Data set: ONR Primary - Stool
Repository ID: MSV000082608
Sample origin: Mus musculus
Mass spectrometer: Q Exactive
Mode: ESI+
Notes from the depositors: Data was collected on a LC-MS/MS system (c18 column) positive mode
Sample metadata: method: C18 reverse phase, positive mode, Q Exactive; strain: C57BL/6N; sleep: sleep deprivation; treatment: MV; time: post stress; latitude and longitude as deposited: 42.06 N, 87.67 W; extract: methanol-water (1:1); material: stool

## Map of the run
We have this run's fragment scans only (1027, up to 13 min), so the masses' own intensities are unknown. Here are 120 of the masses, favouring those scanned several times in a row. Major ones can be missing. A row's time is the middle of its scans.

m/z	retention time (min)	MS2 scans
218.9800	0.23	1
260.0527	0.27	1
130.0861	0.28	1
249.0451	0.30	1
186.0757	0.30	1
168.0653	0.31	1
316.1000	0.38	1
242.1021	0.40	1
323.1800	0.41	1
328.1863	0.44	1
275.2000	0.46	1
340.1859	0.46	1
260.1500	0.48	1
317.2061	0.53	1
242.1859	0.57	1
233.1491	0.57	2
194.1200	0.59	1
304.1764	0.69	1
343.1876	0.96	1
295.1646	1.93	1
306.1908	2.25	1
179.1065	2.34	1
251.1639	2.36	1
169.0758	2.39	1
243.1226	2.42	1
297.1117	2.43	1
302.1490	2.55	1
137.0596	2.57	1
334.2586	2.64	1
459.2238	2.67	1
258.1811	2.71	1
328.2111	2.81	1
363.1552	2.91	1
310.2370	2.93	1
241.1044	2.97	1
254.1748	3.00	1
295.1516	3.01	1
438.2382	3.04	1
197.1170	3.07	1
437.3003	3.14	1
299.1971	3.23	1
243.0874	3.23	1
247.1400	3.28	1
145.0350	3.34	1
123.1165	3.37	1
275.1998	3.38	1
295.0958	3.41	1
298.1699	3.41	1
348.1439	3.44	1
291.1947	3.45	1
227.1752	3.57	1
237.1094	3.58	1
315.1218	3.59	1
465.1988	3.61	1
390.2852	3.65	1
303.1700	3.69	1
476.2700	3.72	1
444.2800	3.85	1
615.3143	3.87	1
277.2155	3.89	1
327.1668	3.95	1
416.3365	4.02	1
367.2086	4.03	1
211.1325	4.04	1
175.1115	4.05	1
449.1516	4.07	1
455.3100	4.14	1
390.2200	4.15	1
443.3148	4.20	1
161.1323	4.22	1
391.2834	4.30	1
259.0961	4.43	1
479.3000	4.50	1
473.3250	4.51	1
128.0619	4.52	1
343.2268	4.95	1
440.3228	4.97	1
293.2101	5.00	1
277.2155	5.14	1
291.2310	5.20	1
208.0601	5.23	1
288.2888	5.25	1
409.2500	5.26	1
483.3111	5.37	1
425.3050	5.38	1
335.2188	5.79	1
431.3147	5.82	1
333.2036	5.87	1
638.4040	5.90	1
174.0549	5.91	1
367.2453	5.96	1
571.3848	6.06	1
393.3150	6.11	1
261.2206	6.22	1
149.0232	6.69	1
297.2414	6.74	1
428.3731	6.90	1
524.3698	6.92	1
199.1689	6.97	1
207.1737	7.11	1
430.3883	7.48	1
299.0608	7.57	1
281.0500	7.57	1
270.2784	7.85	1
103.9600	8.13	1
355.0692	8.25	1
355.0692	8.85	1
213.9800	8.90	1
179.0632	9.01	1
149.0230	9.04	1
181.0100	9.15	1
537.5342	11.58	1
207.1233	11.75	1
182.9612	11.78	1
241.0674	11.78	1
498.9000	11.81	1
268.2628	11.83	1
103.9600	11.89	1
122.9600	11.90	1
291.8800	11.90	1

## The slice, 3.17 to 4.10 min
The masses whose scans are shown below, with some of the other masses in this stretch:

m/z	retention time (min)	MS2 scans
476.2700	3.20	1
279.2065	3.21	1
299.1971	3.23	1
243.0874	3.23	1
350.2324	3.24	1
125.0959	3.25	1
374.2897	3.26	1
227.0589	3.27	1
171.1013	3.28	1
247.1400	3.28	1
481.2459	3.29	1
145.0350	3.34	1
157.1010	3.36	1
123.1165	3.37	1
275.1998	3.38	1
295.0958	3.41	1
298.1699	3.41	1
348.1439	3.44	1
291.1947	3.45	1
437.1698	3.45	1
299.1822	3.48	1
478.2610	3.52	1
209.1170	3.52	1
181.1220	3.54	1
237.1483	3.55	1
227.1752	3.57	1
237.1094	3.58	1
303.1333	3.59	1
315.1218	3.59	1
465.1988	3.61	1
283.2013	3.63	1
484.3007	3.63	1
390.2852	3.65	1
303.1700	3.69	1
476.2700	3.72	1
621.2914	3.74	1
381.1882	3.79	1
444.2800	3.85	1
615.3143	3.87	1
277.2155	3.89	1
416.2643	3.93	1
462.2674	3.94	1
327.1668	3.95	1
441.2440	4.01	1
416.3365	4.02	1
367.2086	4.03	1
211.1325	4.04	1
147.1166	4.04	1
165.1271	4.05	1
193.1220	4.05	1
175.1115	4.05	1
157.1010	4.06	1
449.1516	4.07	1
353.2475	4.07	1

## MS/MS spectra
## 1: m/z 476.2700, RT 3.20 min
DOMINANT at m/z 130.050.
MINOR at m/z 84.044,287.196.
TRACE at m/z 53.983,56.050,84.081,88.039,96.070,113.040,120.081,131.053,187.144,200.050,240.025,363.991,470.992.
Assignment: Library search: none. No formula scored well. Fragments with one fitting formula: 130.050 C5H8NO3+, 84.044 C4H6NO+.

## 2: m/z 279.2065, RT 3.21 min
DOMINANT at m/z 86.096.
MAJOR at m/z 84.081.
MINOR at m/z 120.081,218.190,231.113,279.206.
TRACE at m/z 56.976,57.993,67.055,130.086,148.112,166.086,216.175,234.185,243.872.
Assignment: Ion formula probably C16H27N2O2+. This scan alone may not settle the call. (p = 0.75).
Assigned peaks:
84.081: C5H10N+
86.096: C5H12N+
120.081: C8H10N+
130.086: C6H12NO2+
148.112: C10H14N+
166.086: C9H12NO2+
216.175: C15H22N+ (loss of CH5NO2)
218.190: C15H24N+ (loss of CH3NO2)
234.185: C15H24NO+ (loss of CH3NO)
279.206: C16H27N2O2+ precursor

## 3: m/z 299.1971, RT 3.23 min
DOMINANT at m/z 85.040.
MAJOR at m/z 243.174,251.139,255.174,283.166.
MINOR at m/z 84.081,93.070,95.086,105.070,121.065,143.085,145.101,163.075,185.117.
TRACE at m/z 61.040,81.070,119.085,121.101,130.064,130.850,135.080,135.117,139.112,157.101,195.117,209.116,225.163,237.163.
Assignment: Ion formula probably C15H27N2O4+. This scan alone may not settle the call. (p = 0.65).
Assigned peaks:
81.070: C6H9+
84.081: C5H10N+
85.040: C3H5N2O+
93.070: C7H9+
95.086: C7H11+
105.070: C8H9+
119.085: C9H11+
121.065: C8H9O+
121.101: C9H13+
130.064: C9H8N+
135.080: C9H11O+
135.117: C10H15+
139.112: C9H15O+
143.085: C11H11+
145.101: C11H13+
157.101: C12H13+
163.075: C10H11O2+
185.117: C10H17O3+
209.116: C12H17O3+ (loss of C3H10N2O)
251.139: C13H19N2O3+

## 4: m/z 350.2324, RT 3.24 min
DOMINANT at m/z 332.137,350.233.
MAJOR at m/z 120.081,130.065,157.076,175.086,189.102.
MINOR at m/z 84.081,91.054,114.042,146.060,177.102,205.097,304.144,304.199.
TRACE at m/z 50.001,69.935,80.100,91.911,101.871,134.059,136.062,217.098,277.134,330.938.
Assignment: Ion formula C20H32NO4+; adduct and structure open. This scan alone may not settle the call.

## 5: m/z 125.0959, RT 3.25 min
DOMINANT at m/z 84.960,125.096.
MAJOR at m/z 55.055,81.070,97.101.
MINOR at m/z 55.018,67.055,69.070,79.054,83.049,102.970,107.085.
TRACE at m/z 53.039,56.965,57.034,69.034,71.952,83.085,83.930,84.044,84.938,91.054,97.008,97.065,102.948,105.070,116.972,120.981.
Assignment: Ion C8H13O+, likely [M+H]+ of C8H12O; structure open. (p = 0.78).
Assigned peaks:
55.018: C3H3O+ (loss of C5H10)
55.055: C4H7+ (loss of C4H6O)
67.055: C5H7+ (loss of C3H6O)
69.034: C4H5O+ (loss of C4H8)
69.070: C5H9+ (loss of C3H4O)
79.054: C6H7+ (loss of C2H6O)
81.070: C6H9+ (loss of C2H4O)
83.049: C5H7O+ (loss of C3H6)
83.085: C6H11+ (loss of C2H2O)
97.101: C7H13+ (loss of CO)
107.085: C8H11+ (loss of H2O)
125.096: C8H13O+ precursor

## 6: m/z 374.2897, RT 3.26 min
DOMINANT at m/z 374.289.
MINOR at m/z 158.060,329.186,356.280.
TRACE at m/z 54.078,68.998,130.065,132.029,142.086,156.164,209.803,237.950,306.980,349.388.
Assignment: Ion formula probably C20H40NO5+.

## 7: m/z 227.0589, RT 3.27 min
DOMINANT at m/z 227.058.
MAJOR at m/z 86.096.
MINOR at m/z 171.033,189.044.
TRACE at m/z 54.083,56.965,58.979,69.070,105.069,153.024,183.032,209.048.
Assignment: Reads as metal adduct ion. This scan alone may not settle the call. (p = 0.95)

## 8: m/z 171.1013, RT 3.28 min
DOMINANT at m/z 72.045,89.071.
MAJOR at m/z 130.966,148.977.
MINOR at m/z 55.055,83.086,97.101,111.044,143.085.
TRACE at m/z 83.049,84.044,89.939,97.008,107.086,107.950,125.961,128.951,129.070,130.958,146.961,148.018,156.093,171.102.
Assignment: Ion formula C9H15O3+; adduct and structure open. Some main peaks are unassigned, so the spectrum may be mixed.

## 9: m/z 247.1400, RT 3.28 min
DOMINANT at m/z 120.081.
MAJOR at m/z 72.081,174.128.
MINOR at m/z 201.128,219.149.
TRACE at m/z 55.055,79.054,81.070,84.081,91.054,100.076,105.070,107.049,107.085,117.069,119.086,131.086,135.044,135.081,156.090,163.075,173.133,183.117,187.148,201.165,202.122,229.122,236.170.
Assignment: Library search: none. No formula scored well. Fragments with one fitting formula: 174.128 C12H16N+, 135.081 C9H11O+, 120.081 C8H10N+, 119.086 C9H11+, 81.070 C6H9+, 72.081 C4H10N+.

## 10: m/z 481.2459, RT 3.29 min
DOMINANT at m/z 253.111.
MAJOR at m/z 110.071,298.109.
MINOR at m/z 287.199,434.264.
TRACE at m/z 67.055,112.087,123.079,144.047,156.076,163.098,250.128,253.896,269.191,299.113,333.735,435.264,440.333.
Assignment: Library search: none. No formula scored well. Fragments with one fitting formula: 156.076 C6H10N3O2+, 110.071 C5H8N3+.

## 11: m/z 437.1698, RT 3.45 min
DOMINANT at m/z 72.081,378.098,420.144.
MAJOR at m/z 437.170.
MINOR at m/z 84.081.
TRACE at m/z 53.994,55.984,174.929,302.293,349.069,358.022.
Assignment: Ion formula probably C24H25N2O6+. (p = 0.82).
Assigned peaks:
72.081: C4H10N+
84.081: C5H10N+
349.069: C20H13O6+ (loss of C4H12N2)
378.098: C21H16NO6+ (loss of C3H9N)
420.144: C24H22NO6+ (loss of NH3)
437.170: C24H25N2O6+ precursor

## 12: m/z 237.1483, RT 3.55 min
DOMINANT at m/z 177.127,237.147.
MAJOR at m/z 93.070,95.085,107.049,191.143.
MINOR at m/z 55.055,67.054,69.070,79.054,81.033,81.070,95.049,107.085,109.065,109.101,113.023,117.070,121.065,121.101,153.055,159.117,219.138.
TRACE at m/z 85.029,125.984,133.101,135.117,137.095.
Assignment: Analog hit: 5-(6-Methyl-6-hydroxyheptyl)furan-2(5H)-one | CC(C)(O)CCCCCC1C=CC(=O)O1 | [M+H-H2O]+ | delta +42.0106 | +C2H2O. That gives C14H21O3+. The scaffold is a hypothesis.
Assigned peaks:
55.055: C4H7+
67.054: C5H7+
69.070: C5H9+
79.054: C6H7+
81.070: C6H9+
85.029: C4H5O2+
93.070: C7H9+
95.049: C6H7O+
95.085: C7H11+
107.049: C7H7O+
107.085: C8H11+
109.065: C7H9O+
109.101: C8H13+
117.070: C9H9+
121.065: C8H9O+
121.101: C9H13+
133.101: C10H13+
135.117: C10H15+
137.095: C9H13O+
153.055: C8H9O3+ (loss of C6H12)
159.117: C12H15+ (loss of C2H6O3)
177.127: C12H17O+ (loss of C2H4O2)
191.143: C13H19O+ (loss of CH2O2)
219.138: C14H19O2+ (loss of H2O)
237.147: C14H21O3+ precursor

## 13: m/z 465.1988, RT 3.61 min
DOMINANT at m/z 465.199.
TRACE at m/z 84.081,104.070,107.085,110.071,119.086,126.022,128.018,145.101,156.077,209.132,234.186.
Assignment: Ion C24H30N2NaO6+, likely [M+Na]+ of C24H30N2O6; structure open. (p = 0.91). Class: Cinnamic acids and derivatives. Another ion of the same compound would help confirm this.
Assigned peaks:
84.081: C5H10N+
104.070: C4H10NO2+
107.085: C8H11+
119.086: C9H11+
145.101: C11H13+
209.132: C16H17+
465.199: C24H30N2NaO6+ precursor

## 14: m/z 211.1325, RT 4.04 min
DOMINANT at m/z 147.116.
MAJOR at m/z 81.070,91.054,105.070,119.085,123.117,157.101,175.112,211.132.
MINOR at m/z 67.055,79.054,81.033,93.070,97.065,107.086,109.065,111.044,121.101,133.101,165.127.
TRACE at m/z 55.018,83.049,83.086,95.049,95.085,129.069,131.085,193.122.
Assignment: Ion formula C12H19O3+; adduct and structure open. (p = 1.00).
Assigned peaks:
55.018: C3H3O+
67.055: C5H7+
79.054: C6H7+
81.033: C5H5O+
81.070: C6H9+
83.049: C5H7O+
83.086: C6H11+
91.054: C7H7+
93.070: C7H9+
95.049: C6H7O+
95.085: C7H11+
97.065: C6H9O+
105.070: C8H9+
107.086: C8H11+
109.065: C7H9O+
111.044: C6H7O2+
119.085: C9H11+ (loss of C3H8O3)
121.101: C9H13+ (loss of C3H6O3)
123.117: C9H15+ (loss of C3H4O3)
129.069: C10H9+
131.085: C10H11+
133.101: C10H13+ (loss of C2H6O3)
147.116: C11H15+ (loss of CH2O2 + H2O)
157.101: C12H13+ (loss of 3 H2O)
165.127: C11H17O+ (loss of CH2O2)
175.112: C12H15O+ (loss of 2 H2O)
193.122: C12H17O2+ (loss of H2O)
211.132: C12H19O3+ precursor

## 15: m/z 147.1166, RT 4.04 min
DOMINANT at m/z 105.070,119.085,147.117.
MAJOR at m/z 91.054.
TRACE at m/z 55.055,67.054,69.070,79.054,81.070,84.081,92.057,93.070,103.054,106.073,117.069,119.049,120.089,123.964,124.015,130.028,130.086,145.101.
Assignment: Ion formula C11H15+; adduct and structure open. (p = 1.00).
Assigned peaks:
55.055: C4H7+ (loss of C7H8)
67.054: C5H7+ (loss of C6H8)
69.070: C5H9+ (loss of C6H6)
79.054: C6H7+ (loss of C5H8)
81.070: C6H9+ (loss of C5H6)
91.054: C7H7+ (loss of C4H8)
93.070: C7H9+ (loss of C4H6)
105.070: C8H9+ (loss of C3H6)
119.085: C9H11+ (loss of C2H4)
147.117: C11H15+ precursor

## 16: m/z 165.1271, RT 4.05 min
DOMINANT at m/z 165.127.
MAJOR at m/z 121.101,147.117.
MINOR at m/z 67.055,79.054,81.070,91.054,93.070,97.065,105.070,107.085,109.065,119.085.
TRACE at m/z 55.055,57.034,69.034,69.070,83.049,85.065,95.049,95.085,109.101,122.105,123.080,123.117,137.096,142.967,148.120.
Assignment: Ion formula C11H17O+; adduct and structure open. (p = 1.00). Class: Organooxygen compounds.
Assigned peaks:
57.034: C3H5O+
67.055: C5H7+ (loss of C6H10O)
69.070: C5H9+ (loss of C6H8O)
79.054: C6H7+ (loss of C5H10O)
81.070: C6H9+ (loss of C5H8O)
83.049: C5H7O+ (loss of C6H10)
91.054: C7H7+ (loss of C4H10O)
93.070: C7H9+ (loss of C4H8O)
95.085: C7H11+ (loss of C4H6O)
97.065: C6H9O+ (loss of C5H8)
105.070: C8H9+ (loss of C3H8O)
107.085: C8H11+ (loss of C3H6O)
109.065: C7H9O+ (loss of C4H8)
119.085: C9H11+ (loss of C2H6O)
121.101: C9H13+ (loss of C2H4O)
123.080: C8H11O+ (loss of C3H6)
123.117: C9H15+ (loss of C2H2O)
147.117: C11H15+ (loss of H2O)
165.127: C11H17O+ precursor

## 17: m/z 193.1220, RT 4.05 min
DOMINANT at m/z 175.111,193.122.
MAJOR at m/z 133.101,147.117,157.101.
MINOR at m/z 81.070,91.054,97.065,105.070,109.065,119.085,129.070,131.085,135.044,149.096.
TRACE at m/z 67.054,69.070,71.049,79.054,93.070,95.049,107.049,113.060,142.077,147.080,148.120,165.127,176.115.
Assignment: Ion formula C12H17O2+; adduct and structure open. (p = 1.00).
Assigned peaks:
67.054: C5H7+
69.070: C5H9+
71.049: C4H7O+
79.054: C6H7+
81.070: C6H9+
91.054: C7H7+
93.070: C7H9+
95.049: C6H7O+ (loss of C6H10O)
97.065: C6H9O+ (loss of C6H8O)
105.070: C8H9+ (loss of C4H8O2)
109.065: C7H9O+ (loss of C5H8O)
113.060: C6H9O2+ (loss of C6H8)
119.085: C9H11+ (loss of C3H6O2)
129.070: C10H9+
131.085: C10H11+ (loss of C2H6O2)
133.101: C10H13+ (loss of C2H4O2)
135.044: C8H7O2+ (loss of C4H10)
147.117: C11H15+ (loss of CH2O2)
149.096: C10H13O+ (loss of C2H4O)
157.101: C12H13+ (loss of 2 H2O)
165.127: C11H17O+ (loss of CO)
175.111: C12H15O+ (loss of H2O)
193.122: C12H17O2+ precursor

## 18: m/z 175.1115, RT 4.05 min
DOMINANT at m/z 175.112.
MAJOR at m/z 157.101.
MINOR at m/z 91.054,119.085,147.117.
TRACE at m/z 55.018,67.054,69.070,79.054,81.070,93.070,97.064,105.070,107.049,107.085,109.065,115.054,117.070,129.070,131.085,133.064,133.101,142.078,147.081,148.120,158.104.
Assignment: Ion formula C12H15O+; adduct and structure open. Possibly formed in the source. (p = 1.00).
Assigned peaks:
55.018: C3H3O+
67.054: C5H7+
69.070: C5H9+
79.054: C6H7+ (loss of C6H8O)
81.070: C6H9+ (loss of C6H6O)
91.054: C7H7+ (loss of C5H8O)
93.070: C7H9+ (loss of C5H6O)
97.064: C6H9O+ (loss of C6H6)
105.070: C8H9+ (loss of C4H6O)
107.049: C7H7O+ (loss of C5H8)
109.065: C7H9O+ (loss of C5H6)
119.085: C9H11+ (loss of C3H4O)
129.070: C10H9+ (loss of C2H6O)
131.085: C10H11+ (loss of C2H4O)
133.064: C9H9O+ (loss of C3H6)
133.101: C10H13+ (loss of C2H2O)
147.081: C10H11O+ (loss of C2H4)
147.117: C11H15+ (loss of CO)
157.101: C12H13+ (loss of H2O)
175.112: C12H15O+ precursor

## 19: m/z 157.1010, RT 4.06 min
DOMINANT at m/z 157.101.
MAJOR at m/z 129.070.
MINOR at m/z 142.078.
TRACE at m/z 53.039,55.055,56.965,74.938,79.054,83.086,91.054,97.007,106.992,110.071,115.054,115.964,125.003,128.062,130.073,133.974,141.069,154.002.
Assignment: Ion formula C12H13+; adduct and structure open. (p = 1.00).
Assigned peaks:
91.054: C7H7+ (loss of C5H6)
115.054: C9H7+ (loss of C3H6)
129.070: C10H9+ (loss of C2H4)
142.078: C11H10+•
157.101: C12H13+ precursor

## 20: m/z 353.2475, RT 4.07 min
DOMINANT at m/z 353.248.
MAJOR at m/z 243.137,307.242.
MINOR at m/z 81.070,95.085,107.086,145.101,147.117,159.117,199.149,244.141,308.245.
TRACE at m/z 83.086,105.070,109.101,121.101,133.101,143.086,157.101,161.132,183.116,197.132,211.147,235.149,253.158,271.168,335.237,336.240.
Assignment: Ion formula probably C24H33O2+. (p = 0.82).
Assigned peaks:
81.070: C6H9+
83.086: C6H11+
95.085: C7H11+
105.070: C8H9+
107.086: C8H11+
109.101: C8H13+
121.101: C9H13+
133.101: C10H13+
143.086: C11H11+
145.101: C11H13+
147.117: C11H15+
157.101: C12H13+
159.117: C12H15+
161.132: C12H17+
183.116: C14H15+
197.132: C15H17+
199.149: C15H19+
211.147: C16H19+
235.149: C18H19+
243.137: C16H19O2+
253.158: C18H21O+
271.168: C18H23O2+ (loss of C6H10)
307.242: C23H31+ (loss of CH2O2)
335.237: C24H31O+ (loss of H2O)
353.248: C24H33O2+ precursor

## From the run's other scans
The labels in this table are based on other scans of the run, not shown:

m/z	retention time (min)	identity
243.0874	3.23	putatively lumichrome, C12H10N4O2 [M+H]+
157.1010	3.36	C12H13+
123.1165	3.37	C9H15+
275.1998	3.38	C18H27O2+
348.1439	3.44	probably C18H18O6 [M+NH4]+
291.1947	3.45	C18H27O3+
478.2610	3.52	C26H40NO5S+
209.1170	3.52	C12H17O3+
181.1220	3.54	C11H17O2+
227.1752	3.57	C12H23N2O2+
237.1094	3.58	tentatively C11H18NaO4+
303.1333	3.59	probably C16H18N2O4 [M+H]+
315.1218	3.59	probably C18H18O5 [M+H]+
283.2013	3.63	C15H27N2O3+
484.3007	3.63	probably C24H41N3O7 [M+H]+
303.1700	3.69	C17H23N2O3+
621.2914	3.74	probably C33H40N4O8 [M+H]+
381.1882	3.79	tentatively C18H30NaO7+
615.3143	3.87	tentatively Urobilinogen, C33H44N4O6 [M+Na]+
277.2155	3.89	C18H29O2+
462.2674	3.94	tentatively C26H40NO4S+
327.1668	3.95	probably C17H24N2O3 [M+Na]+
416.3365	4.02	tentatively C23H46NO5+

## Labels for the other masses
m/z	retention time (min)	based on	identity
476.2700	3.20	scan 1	unlabelled
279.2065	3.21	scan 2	tentatively C16H27N2O2+
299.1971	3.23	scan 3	tentatively C15H27N2O4+
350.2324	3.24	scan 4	probably C20H32NO4+
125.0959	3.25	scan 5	probably C8H12O [M+H]+
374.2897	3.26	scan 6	tentatively C20H40NO5+
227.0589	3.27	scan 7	probably a metal adduct ion
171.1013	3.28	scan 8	probably C9H15O3+ (the spectrum may be mixed)
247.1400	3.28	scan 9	unlabelled
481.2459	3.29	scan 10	unlabelled
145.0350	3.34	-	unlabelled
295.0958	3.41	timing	probably [M+H-2H2O]+ of the molecule that gives 348.1439 (C18H18O6)
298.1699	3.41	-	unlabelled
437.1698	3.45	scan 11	tentatively C24H25N2O6+
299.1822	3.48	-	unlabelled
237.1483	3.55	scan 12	C14H21O3+
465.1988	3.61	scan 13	probably C24H30N2O6 [M+Na]+
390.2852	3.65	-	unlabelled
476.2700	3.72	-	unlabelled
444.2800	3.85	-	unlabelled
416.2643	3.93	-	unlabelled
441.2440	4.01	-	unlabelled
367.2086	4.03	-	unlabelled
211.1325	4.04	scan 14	C12H19O3+
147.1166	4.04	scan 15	C11H15+
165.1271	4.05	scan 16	C11H17O+
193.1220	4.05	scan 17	C12H17O2+
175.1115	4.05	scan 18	C12H15O+
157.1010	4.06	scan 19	C12H13+
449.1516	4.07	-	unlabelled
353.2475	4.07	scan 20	tentatively C24H33O2+

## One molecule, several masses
- At 3.44 min, 2 masses probably come from one molecule, C18H18O6: 348.1439 [M+NH4]+ and 295.0958 [M+H-2H2O]+.